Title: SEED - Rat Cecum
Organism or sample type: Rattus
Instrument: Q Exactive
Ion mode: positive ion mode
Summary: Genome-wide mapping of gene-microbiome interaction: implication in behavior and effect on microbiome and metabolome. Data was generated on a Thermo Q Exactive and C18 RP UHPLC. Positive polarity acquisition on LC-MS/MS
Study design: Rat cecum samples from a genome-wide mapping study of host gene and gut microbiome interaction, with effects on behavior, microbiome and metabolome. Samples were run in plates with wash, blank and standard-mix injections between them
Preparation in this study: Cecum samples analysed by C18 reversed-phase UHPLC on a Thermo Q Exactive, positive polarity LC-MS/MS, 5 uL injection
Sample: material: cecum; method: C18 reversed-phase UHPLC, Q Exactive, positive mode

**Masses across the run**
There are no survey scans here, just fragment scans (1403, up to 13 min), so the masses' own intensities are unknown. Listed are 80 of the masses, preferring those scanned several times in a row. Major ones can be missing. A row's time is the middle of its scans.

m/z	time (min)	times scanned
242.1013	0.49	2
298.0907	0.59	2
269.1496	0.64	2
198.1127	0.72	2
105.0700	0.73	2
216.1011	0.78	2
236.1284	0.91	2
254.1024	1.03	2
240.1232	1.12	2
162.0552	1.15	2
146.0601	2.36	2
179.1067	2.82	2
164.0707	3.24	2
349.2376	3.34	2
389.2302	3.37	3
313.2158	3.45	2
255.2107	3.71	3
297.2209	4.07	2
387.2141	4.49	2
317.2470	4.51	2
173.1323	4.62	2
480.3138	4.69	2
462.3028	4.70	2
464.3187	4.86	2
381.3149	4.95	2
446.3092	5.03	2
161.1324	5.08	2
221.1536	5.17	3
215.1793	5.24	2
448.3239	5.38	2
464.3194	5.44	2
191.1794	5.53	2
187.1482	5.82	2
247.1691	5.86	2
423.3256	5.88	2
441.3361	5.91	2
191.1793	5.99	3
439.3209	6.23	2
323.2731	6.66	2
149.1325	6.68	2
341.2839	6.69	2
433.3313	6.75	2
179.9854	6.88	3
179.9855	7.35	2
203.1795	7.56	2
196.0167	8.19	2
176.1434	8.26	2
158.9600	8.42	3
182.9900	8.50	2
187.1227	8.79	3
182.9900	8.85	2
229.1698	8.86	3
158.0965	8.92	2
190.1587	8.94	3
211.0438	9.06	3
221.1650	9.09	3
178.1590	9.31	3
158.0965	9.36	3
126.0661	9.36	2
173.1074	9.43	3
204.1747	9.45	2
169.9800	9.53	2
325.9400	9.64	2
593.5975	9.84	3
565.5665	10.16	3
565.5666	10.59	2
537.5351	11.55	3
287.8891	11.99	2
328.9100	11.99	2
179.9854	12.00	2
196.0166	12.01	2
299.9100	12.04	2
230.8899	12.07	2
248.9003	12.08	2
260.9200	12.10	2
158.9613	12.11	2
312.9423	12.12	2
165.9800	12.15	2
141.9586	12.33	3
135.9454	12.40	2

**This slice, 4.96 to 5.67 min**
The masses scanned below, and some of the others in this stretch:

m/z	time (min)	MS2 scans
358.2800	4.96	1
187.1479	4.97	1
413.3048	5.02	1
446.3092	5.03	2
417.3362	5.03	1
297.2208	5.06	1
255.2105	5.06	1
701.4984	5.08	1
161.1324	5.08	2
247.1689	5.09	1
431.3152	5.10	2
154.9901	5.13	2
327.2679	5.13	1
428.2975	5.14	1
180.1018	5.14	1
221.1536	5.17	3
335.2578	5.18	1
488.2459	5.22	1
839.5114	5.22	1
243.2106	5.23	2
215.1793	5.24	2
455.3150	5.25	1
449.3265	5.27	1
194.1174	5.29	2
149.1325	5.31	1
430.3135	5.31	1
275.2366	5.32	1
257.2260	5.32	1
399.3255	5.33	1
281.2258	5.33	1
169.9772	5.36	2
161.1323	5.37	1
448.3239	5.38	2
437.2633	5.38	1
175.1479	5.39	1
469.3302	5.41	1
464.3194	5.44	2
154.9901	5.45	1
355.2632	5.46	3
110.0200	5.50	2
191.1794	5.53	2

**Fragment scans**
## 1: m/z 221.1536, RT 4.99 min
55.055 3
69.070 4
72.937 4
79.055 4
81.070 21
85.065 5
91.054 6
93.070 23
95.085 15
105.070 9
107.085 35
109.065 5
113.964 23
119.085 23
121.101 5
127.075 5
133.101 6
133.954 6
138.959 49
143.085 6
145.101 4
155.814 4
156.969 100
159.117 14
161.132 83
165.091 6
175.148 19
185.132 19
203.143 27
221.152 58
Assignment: Peaks explained: 203.143 C14H19O+, 161.132 C12H17+, 119.085 C9H11+, 107.085 C8H11+. C14H21O2+; most likely C14H20O2 as [M+H]+. No structure assigned.
Structure candidates for C14H20O2 [M+H]+, most likely first:
- C=C1CCCC2(C)CC3OC(=O)CC3CC12 (0.10)
- none of these (0.90)

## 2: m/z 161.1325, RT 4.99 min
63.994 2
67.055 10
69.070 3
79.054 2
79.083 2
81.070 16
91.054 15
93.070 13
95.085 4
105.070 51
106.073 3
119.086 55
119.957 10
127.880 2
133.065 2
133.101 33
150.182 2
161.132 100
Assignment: Composition C12H17+; not identified further.

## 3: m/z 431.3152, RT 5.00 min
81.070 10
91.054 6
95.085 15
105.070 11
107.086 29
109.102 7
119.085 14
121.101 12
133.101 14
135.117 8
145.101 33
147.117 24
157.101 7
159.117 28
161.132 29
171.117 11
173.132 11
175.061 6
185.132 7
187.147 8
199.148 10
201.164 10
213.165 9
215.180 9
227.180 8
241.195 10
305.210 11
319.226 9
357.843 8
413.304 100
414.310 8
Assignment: Fragments: 413.304 C27H41O3+, 145.101 C11H13+. Composition C27H43O4+; not identified further. Class: Steroids and steroid derivatives.

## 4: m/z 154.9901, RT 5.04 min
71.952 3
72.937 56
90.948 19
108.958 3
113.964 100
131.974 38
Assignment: Reads as inorganic or metal-containing ion.

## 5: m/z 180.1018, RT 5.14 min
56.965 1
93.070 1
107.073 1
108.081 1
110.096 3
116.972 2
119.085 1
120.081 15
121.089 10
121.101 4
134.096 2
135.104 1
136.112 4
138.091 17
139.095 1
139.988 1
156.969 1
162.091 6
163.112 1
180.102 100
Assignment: Composition C10H14NO2+; not identified further.

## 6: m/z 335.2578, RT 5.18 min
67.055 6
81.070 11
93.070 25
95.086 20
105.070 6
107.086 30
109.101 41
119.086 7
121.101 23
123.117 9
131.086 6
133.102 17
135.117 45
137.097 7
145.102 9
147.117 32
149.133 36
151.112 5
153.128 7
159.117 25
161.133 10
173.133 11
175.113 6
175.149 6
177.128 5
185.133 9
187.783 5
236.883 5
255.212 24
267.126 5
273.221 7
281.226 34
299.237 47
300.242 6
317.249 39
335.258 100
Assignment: Assigned product ions: 317.249 C21H33O2+, 299.237 C21H31O+, 281.226 C21H29+, 149.133 C11H17+, 135.117 C10H15+, 109.101 C8H13+. [M+H]+ of C21H34O3; a weak lead is 11-Keto-pregnanediol, CC(O)C1CCC2C3CCC4CC(O)CCC4(C)C3C(=O)CC12C or something close to it. Class: Steroids and steroid derivatives.
Structure candidates for C21H34O3 [M+H]+, most likely first:
- 11-Keto-pregnanediol, CC(O)C1CCC2C3CCC4CC(O)CCC4(C)C3C(=O)CC12C (0.11)
- none of these (0.89)

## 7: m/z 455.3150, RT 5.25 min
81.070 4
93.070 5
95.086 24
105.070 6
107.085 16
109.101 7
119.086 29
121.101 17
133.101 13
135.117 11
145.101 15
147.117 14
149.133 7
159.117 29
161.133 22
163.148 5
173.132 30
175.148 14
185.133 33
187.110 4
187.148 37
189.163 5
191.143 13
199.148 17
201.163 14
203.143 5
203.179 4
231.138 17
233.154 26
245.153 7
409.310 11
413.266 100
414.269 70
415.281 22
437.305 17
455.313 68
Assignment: Composition C29H43O4+; not identified further. A better scan would help confirm this.

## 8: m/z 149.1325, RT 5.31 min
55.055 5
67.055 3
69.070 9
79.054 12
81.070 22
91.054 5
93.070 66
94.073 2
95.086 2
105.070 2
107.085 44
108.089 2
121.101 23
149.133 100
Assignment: Composition C11H17+; not identified further.

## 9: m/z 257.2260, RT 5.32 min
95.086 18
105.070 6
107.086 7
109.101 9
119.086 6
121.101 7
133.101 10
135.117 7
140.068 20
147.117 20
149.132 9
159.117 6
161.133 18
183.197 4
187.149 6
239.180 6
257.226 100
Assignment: Peaks explained: 161.133 C12H17+, 149.132 C11H17+, 147.117 C11H15+, 133.101 C10H13+, 109.101 C8H13+, 95.086 C7H11+. Composition C19H29+; not identified further.

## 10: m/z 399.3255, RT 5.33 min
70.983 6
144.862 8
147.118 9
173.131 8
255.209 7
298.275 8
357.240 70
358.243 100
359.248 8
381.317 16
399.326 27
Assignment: Composition C27H43O2+; not identified further. A better scan would help confirm this. Some main peaks are unassigned, so the spectrum may be mixed.

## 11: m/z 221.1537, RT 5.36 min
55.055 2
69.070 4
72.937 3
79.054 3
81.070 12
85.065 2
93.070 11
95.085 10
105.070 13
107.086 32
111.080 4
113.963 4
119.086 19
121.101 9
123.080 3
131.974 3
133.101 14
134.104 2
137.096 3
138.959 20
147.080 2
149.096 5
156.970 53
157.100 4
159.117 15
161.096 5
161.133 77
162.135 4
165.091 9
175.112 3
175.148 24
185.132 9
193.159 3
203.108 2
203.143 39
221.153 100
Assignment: Fragment formulas: 203.143 C14H19O+, 161.133 C12H17+, 107.086 C8H11+. C14H21O2+; most likely C14H20O2 as [M+H]+. No structure assigned.
Structure candidates for C14H20O2 [M+H]+, most likely first:
- C=C1CCCC2(C)CC3OC(=O)CC3CC12 (0.10)
- none of these (0.90)

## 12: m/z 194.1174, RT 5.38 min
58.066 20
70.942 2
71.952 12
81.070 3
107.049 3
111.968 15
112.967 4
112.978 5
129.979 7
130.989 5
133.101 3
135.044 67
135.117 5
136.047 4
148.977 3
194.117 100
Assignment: Fragment formulas: 135.117 C10H15+, 135.044 C8H7O2+, 107.049 C7H7O+, 58.066 C3H8N+. C11H16NO2+; most likely C11H16NO2 as [M]+. No structure assigned.
Structure candidates for C11H16NO2 [M]+, most likely first:
- (4-carboxyphenyl)methyl-trimethylazanium, C[N+](C)(C)Cc1ccc(C(=O)O)cc1 (0.48)
- (3-carboxyphenyl)methyl-trimethylazanium, C[N+](C)(C)Cc1cccc(C(=O)O)c1 (0.03)
- none of these (0.49)

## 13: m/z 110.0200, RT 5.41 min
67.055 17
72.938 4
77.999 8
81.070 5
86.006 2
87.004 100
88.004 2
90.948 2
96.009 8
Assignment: Reads as inorganic or metal-containing ion. A better scan would help confirm this.

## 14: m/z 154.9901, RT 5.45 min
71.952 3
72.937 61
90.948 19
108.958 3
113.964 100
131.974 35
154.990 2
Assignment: Reads as inorganic or metal-containing ion.

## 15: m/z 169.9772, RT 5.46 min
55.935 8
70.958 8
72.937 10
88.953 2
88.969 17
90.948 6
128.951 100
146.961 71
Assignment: Reads as inorganic or metal-containing ion.

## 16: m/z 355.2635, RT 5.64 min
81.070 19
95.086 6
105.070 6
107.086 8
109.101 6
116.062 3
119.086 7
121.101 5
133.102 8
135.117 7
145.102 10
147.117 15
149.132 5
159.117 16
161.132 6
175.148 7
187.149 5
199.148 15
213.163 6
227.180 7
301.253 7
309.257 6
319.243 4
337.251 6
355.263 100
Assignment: Assigned product ions: 199.148 C15H19+, 159.117 C12H15+, 147.117 C11H15+, 81.070 C6H9+. Composition C24H35O2+; not identified further. Class: Steroids and steroid derivatives.

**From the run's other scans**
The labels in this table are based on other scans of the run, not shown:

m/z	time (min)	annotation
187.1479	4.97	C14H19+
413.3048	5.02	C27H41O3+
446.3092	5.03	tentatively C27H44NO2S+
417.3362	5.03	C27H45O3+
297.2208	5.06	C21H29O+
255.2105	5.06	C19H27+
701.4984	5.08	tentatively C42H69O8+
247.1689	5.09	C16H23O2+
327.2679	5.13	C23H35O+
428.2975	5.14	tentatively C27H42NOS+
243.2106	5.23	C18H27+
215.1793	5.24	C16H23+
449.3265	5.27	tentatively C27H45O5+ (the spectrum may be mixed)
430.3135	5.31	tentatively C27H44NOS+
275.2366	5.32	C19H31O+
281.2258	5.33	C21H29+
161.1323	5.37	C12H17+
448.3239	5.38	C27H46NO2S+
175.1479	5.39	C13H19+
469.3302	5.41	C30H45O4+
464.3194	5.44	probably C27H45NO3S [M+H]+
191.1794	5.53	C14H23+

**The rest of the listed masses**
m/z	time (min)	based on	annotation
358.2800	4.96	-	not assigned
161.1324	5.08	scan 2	C12H17+
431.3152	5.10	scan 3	C27H43O4+
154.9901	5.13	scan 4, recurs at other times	probably an inorganic or metal-containing ion (perhaps background, or a peak's tail)
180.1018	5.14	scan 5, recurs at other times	C10H14NO2+ (perhaps background, or a peak's tail)
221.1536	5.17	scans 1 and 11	probably C14H20O2 [M+H]+
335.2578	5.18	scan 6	tentatively 11-Keto-pregnanediol or an isomer, C21H34O3 [M+H]+
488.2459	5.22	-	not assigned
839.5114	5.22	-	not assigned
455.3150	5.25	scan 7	probably C29H43O4+
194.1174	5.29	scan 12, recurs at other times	probably C11H16NO2 [M]+ (perhaps background, or a peak's tail)
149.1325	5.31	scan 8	C11H17+
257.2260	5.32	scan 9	C19H29+
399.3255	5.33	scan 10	probably C27H43O2+ (the spectrum may be mixed)
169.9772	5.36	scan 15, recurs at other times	probably an inorganic or metal-containing ion (perhaps background, or a peak's tail)
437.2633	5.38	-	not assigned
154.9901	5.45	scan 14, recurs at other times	probably an inorganic or metal-containing ion (perhaps background, or a peak's tail)
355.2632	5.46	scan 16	C24H35O2+
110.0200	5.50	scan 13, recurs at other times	probably an inorganic or metal-containing ion (perhaps background, or a peak's tail)